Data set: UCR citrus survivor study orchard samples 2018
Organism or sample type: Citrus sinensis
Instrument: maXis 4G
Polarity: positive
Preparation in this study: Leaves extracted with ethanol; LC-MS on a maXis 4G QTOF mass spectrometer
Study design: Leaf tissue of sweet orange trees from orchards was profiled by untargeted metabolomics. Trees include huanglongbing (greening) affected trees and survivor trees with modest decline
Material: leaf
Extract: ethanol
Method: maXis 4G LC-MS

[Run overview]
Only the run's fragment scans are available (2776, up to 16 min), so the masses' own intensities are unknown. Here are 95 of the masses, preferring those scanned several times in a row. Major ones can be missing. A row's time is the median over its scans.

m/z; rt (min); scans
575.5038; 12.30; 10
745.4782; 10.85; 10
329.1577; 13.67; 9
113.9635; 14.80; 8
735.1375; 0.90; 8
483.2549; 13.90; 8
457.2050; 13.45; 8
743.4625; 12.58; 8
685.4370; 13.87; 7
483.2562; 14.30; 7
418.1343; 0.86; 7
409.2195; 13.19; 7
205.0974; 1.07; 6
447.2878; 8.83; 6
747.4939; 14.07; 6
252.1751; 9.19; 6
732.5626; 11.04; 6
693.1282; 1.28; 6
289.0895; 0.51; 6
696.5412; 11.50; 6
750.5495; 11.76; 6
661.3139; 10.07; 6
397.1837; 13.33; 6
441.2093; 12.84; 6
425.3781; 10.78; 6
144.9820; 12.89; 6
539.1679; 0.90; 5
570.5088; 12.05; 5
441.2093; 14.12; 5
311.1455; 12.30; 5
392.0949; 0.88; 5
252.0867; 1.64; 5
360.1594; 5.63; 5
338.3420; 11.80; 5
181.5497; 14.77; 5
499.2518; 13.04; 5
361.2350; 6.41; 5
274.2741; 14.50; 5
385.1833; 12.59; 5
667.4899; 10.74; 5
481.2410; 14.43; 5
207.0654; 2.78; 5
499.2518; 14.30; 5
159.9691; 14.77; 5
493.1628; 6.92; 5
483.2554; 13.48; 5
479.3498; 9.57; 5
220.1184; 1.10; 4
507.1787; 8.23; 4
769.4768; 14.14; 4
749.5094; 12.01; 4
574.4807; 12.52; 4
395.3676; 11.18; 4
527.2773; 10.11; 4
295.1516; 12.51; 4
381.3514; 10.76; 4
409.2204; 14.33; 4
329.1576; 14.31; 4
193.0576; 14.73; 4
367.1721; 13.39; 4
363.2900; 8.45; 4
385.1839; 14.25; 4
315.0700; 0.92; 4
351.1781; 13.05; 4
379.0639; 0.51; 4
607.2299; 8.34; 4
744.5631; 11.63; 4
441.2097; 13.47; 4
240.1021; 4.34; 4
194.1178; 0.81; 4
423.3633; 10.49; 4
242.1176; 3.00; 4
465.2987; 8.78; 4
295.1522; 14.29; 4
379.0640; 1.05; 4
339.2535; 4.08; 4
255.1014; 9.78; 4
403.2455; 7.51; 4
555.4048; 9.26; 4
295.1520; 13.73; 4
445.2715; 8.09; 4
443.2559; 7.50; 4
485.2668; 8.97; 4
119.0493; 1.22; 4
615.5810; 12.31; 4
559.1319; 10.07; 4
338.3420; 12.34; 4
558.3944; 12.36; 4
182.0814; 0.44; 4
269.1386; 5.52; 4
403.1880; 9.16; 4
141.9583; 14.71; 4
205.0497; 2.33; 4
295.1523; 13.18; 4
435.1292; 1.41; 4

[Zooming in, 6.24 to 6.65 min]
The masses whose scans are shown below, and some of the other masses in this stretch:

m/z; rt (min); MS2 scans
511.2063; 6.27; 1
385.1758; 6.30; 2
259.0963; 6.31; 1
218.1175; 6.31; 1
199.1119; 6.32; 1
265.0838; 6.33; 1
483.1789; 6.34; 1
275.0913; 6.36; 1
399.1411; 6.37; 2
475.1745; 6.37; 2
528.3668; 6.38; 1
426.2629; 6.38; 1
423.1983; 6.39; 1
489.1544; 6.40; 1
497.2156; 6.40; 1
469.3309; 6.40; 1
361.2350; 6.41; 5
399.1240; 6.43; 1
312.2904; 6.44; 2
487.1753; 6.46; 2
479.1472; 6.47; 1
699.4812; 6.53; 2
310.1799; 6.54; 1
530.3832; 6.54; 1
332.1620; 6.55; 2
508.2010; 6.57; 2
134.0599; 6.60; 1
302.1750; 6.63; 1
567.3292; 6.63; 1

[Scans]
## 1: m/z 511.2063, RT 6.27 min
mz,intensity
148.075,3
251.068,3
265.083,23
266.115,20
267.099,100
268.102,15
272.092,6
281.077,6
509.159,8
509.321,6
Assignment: Ion formula C30H32NaO6+; adduct and structure open.
Peak formulas, by exact mass:
- 265.083: C15H14NaO3+
- 266.115: C14H18O5+•
- 267.099: C15H16NaO3+
- 281.077: C15H14NaO4+

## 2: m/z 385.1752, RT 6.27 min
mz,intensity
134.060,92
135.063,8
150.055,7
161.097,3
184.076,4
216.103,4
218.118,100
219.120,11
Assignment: C21H25N2O5+; most likely C21H24N2O5 as [M+H]+. No structure assigned.
Peak formulas, by exact mass:
- 134.060: C8H8NO+
- 150.055: C8H8NO2+
- 184.076: C12H10NO+
- 216.103: C13H14NO2+
- 218.118: C13H16NO2+

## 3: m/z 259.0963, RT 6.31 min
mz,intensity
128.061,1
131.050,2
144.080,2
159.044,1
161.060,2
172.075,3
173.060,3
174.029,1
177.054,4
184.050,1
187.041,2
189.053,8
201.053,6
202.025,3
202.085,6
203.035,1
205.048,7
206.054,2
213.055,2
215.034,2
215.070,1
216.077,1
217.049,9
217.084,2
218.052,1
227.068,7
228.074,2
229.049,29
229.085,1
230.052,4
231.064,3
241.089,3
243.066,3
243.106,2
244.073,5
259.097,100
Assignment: C15H15O4+; most likely C15H14O4 as [M+H]+. No structure assigned. A better scan would help confirm this.
Peak formulas, by exact mass:
- 131.050: C9H7O+
- 159.044: C10H7O2+
- 161.060: C10H9O2+
- 173.060: C11H9O2+
- 177.054: C10H9O3+
- 202.025: C11H6O4+•
- 213.055: C13H9O3+
- 215.034: C12H7O4+
- 215.070: C13H11O3+
- 217.049: C12H9O4+
- 229.049: C13H9O4+
- 229.085: C14H13O3+
- 231.064: C13H11O4+
- 244.073: C14H12O4+•
- 259.097: C15H15O4+ (precursor)

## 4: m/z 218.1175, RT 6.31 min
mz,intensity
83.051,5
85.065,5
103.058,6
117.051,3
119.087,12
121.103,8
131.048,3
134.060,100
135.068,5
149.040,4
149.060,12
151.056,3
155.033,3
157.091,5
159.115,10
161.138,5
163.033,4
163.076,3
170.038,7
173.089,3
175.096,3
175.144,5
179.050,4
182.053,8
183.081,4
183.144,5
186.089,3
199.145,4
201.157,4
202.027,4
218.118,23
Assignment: C13H16NO2+; most likely C13H15NO2 as [M+H]+. No structure assigned.
Peak formulas, by exact mass:
- 85.065: C5H9O+
- 134.060: C8H8NO+
- 149.060: C9H9O2+
- 218.118: C13H16NO2+ (precursor)

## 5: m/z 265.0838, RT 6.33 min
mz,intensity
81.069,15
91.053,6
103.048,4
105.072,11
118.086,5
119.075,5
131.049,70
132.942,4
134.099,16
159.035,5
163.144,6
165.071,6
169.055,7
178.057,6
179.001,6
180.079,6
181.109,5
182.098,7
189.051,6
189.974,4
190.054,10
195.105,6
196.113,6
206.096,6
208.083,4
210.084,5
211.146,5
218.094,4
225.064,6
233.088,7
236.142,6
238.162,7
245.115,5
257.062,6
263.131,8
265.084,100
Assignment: Best ion formula, uncertain: C15H14NaO3+.
Peak formulas, by exact mass:
- 81.069: C6H9+
- 131.049: C9H7O+
- 265.084: C15H14NaO3+ (precursor)

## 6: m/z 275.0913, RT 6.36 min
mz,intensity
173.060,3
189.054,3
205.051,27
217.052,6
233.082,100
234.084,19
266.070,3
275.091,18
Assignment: Best ion formula, uncertain: C15H15O5+. This spectrum alone may not be enough to confirm it.
Peak formulas, by exact mass:
- 233.082: C13H13O4+
- 275.091: C15H15O5+ (precursor)
Possible structures for C15H14O5 [M+H]+ (probability):
- CC(=O)CC(=O)c1c(C)cc2cc(O)cc(O)c2c1O 9%
- 3,6,9-trihydroxy-3,7-dimethyl-2H-benzo[f]chromen-1-one, Cc1cc(O)cc2c3c(cc(O)c12)OC(C)(O)CC3=O 3%
- other 88%

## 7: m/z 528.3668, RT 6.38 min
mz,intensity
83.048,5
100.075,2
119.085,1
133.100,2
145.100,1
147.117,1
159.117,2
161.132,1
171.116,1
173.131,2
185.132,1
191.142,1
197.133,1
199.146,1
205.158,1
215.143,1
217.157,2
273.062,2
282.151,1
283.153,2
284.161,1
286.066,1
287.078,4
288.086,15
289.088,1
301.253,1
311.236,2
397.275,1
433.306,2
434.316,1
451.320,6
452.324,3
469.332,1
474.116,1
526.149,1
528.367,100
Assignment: Best ion formula, uncertain: C32H50NO5+. A better scan would help confirm this.
Peak formulas, by exact mass:
- 83.048: C5H7O+
- 100.075: C5H10NO+
- 119.085: C9H11+
- 133.100: C10H13+
- 145.100: C11H13+
- 147.117: C11H15+
- 159.117: C12H15+
- 161.132: C12H17+
- 171.116: C13H15+
- 185.132: C14H17+
- 191.142: C13H19O+
- 197.133: C15H17+
- 205.158: C14H21O+
- 215.143: C15H19O+
- 217.157: C15H21O+
- 283.153: C15H23O5+
- 288.086: C15H14NO5+
- 301.253: C21H33O+
- 311.236: C22H31O+
- 397.275: C26H37O3+
- 451.320: C30H43O3+
- 469.332: C30H45O4+
- 528.367: C32H50NO5+ (precursor)

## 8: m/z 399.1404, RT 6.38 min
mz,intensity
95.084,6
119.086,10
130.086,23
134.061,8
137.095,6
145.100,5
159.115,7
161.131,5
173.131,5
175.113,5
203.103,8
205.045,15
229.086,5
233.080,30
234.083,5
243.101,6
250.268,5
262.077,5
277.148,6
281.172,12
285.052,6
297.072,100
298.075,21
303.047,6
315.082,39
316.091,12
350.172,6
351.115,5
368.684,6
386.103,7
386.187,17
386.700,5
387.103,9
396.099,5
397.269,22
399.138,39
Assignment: Best ion formula, uncertain: C20H24NaO7+.
Peak formulas, by exact mass:
- 119.086: C9H11+
- 203.103: C11H16NaO2+
- 229.086: C14H13O3+
- 233.080: C13H13O4+
- 243.101: C15H15O3+
- 297.072: C15H14NaO5+
- 303.047: C13H12NaO7+
- 315.082: C15H16NaO6+
- 316.091: C15H17NaO6+•
- 399.138: C20H24NaO7+ (precursor)

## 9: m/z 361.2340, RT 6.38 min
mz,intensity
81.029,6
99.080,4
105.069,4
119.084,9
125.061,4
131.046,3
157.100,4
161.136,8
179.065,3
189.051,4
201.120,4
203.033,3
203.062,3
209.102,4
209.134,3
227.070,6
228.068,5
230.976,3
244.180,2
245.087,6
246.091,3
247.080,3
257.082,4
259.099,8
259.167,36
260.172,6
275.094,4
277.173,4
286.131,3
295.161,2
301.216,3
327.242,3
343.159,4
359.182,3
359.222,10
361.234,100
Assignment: Best ion formula, uncertain: C20H34NaO4+. A better scan would help confirm this.

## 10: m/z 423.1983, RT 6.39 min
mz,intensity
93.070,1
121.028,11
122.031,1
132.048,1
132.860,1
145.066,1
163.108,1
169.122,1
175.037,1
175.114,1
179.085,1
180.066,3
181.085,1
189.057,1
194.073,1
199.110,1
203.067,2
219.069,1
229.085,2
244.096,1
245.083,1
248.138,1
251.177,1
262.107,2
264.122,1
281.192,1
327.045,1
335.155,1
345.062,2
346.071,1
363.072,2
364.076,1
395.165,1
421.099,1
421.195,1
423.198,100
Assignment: Best ion formula, uncertain: C20H32NaO8+. A better scan would help confirm this.
Peak formulas, by exact mass:
- 93.070: C7H9+
- 121.028: C7H5O2+
- 169.122: C10H17O2+
- 175.037: C8H8NaO3+
- 179.085: C14H11+
- 181.085: C10H13O3+
- 203.067: C10H12NaO3+
- 229.085: C14H13O3+

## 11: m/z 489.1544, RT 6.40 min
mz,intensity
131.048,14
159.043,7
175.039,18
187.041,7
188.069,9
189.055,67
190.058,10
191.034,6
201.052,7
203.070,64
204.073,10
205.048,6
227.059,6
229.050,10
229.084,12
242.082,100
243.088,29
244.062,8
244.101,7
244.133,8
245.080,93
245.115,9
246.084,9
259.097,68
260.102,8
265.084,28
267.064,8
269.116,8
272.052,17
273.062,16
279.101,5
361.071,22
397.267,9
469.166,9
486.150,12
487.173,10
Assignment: Best ion formula, uncertain: C28H25O8+.
Peak formulas, by exact mass:
- 175.039: C10H7O3+
- 189.055: C11H9O3+
- 191.034: C10H7O4+
- 203.070: C12H11O3+
- 229.050: C13H9O4+
- 229.084: C14H13O3+
- 245.080: C14H13O4+
- 259.097: C15H15O4+
- 267.064: C16H11O4+
- 269.116: C17H17O3+
- 272.052: C11H12O8+•
- 273.062: C11H13O8+
- 279.101: C18H15O3+
- 361.071: C21H13O6+

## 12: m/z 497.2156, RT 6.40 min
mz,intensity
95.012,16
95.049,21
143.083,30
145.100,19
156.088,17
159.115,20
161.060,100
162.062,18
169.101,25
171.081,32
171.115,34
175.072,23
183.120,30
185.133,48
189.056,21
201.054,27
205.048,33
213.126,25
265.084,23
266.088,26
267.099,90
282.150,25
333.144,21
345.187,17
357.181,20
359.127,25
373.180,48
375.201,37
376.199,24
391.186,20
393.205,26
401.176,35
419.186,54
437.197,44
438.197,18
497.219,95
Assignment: Ion formula C28H33O8+; adduct and structure open.

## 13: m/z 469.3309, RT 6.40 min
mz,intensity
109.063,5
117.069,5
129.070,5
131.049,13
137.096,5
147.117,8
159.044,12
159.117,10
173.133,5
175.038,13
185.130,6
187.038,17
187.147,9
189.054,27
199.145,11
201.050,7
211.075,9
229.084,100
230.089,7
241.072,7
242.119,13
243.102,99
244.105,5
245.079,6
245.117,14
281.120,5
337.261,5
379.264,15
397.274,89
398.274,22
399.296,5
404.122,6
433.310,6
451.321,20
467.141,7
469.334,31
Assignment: Best ion formula, uncertain: C30H45O4+.
Peak formulas, by exact mass:
- 117.069: C9H9+
- 129.070: C10H9+
- 131.049: C9H7O+
- 137.096: C9H13O+
- 147.117: C11H15+
- 159.044: C10H7O2+
- 159.117: C12H15+
- 173.133: C13H17+
- 175.038: C10H7O3+
- 187.038: C11H7O3+
- 187.147: C14H19+
- 189.054: C11H9O3+
- 211.075: C14H11O2+
- 243.102: C15H15O3+
- 245.079: C14H13O4+
- 245.117: C15H17O3+
- 379.264: C26H35O2+
- 397.274: C26H37O3+
- 433.310: C30H41O2+
- 451.321: C30H43O3+
- 469.334: C30H45O4+ (precursor)

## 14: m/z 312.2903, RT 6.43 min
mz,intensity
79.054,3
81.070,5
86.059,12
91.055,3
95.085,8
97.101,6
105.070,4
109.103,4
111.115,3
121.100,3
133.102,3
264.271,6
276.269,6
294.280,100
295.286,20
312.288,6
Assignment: Tentatively the lipid SPB 19:2;O2 (C19H37NO2, [M+H]+).
Peak formulas, by exact mass:
- 81.070: C6H9+
- 86.059: C4H8NO+
- 95.085: C7H11+
- 97.101: C7H13+
- 276.269: C19H34N+
- 294.280: C19H36NO+
- 312.288: C19H38NO2+ (precursor)

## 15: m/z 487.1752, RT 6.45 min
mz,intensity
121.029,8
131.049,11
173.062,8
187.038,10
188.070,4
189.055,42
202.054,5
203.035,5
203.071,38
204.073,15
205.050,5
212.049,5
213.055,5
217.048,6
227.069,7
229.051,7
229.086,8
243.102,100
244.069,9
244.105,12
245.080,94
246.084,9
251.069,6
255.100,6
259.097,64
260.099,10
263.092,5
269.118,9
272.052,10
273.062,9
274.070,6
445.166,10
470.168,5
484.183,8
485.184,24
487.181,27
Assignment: C29H27O7+; most likely C29H26O7 as [M+H]+. No structure assigned.
Peak formulas, by exact mass:
- 121.029: C7H5O2+
- 131.049: C9H7O+
- 187.038: C11H7O3+
- 189.055: C11H9O3+
- 205.050: C11H9O4+
- 213.055: C13H9O3+
- 227.069: C14H11O3+
- 229.086: C14H13O3+
- 243.102: C15H15O3+
- 245.080: C14H13O4+
- 251.069: C16H11O3+
- 255.100: C16H15O3+
- 259.097: C15H15O4+
- 263.092: C14H15O5+
- 269.118: C17H17O3+
- 445.166: C27H25O6+

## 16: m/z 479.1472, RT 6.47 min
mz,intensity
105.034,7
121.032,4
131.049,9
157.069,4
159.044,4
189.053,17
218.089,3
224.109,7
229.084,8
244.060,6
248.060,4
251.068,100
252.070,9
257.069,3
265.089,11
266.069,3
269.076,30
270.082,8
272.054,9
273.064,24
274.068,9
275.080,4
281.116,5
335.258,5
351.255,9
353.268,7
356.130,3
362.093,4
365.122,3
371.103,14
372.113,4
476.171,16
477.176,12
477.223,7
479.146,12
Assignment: Ion formula C28H24NaO6+; adduct and structure open. A better scan would help confirm this.
Peak formulas, by exact mass:
- 105.034: C7H5O+
- 131.049: C9H7O+
- 189.053: C9H10NaO3+
- 229.084: C12H14NaO3+
- 251.068: C14H12NaO3+
- 371.103: C25H16NaO2+
- 479.146: C28H24NaO6+ (precursor)

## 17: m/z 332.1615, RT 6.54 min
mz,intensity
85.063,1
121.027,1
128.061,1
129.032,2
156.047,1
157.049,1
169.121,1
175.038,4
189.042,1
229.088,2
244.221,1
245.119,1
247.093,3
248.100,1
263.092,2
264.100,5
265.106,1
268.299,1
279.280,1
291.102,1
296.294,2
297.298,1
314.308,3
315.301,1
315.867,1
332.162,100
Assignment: Ion formula C20H23NNaO2+; adduct and structure open. This ion alone may not settle the call.

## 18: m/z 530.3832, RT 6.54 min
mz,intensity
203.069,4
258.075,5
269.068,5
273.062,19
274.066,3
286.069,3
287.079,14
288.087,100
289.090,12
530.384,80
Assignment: Best ion formula, uncertain: C32H52NO5+.

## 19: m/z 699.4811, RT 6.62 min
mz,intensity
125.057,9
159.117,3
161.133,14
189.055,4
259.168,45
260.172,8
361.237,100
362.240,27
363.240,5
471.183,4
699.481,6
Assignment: Best ion formula, uncertain: C40H68NaO8+.
Peak formulas, by exact mass:
- 125.057: C5H10NaO2+
- 161.133: C12H17+
- 361.237: C22H33O4+
- 699.481: C40H68NaO8+ (precursor)

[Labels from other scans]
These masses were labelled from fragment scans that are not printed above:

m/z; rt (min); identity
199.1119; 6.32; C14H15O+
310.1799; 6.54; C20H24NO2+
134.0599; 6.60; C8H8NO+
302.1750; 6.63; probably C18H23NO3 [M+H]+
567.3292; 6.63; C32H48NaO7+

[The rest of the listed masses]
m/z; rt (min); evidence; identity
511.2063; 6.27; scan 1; C30H32NaO6+
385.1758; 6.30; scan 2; probably C21H24N2O5 [M+H]+
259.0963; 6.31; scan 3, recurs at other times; probably C15H14O4 [M+H]+ (perhaps background, or a peak's tail)
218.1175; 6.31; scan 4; probably C13H15NO2 [M+H]+
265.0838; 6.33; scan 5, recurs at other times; tentatively C15H14NaO3+ (perhaps background, or a peak's tail)
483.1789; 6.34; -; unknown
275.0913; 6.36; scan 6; tentatively C15H15O5+
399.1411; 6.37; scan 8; tentatively C20H24NaO7+
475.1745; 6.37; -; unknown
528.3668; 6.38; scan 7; tentatively C32H50NO5+
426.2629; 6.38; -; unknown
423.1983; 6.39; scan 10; tentatively C20H32NaO8+
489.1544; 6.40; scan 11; tentatively C28H25O8+
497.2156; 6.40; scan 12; probably C28H33O8+
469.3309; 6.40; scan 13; tentatively C30H45O4+
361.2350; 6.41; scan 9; tentatively C20H34NaO4+
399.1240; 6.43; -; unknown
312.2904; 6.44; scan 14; tentatively SPB 19:2;O2, C19H37NO2 [M+H]+
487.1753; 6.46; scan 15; probably C29H26O7 [M+H]+
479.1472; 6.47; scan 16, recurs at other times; probably C28H24NaO6+ (perhaps background, or a peak's tail)
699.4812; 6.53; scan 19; tentatively C40H68NaO8+
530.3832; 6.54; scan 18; tentatively C32H52NO5+
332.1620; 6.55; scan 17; probably C20H23NNaO2+
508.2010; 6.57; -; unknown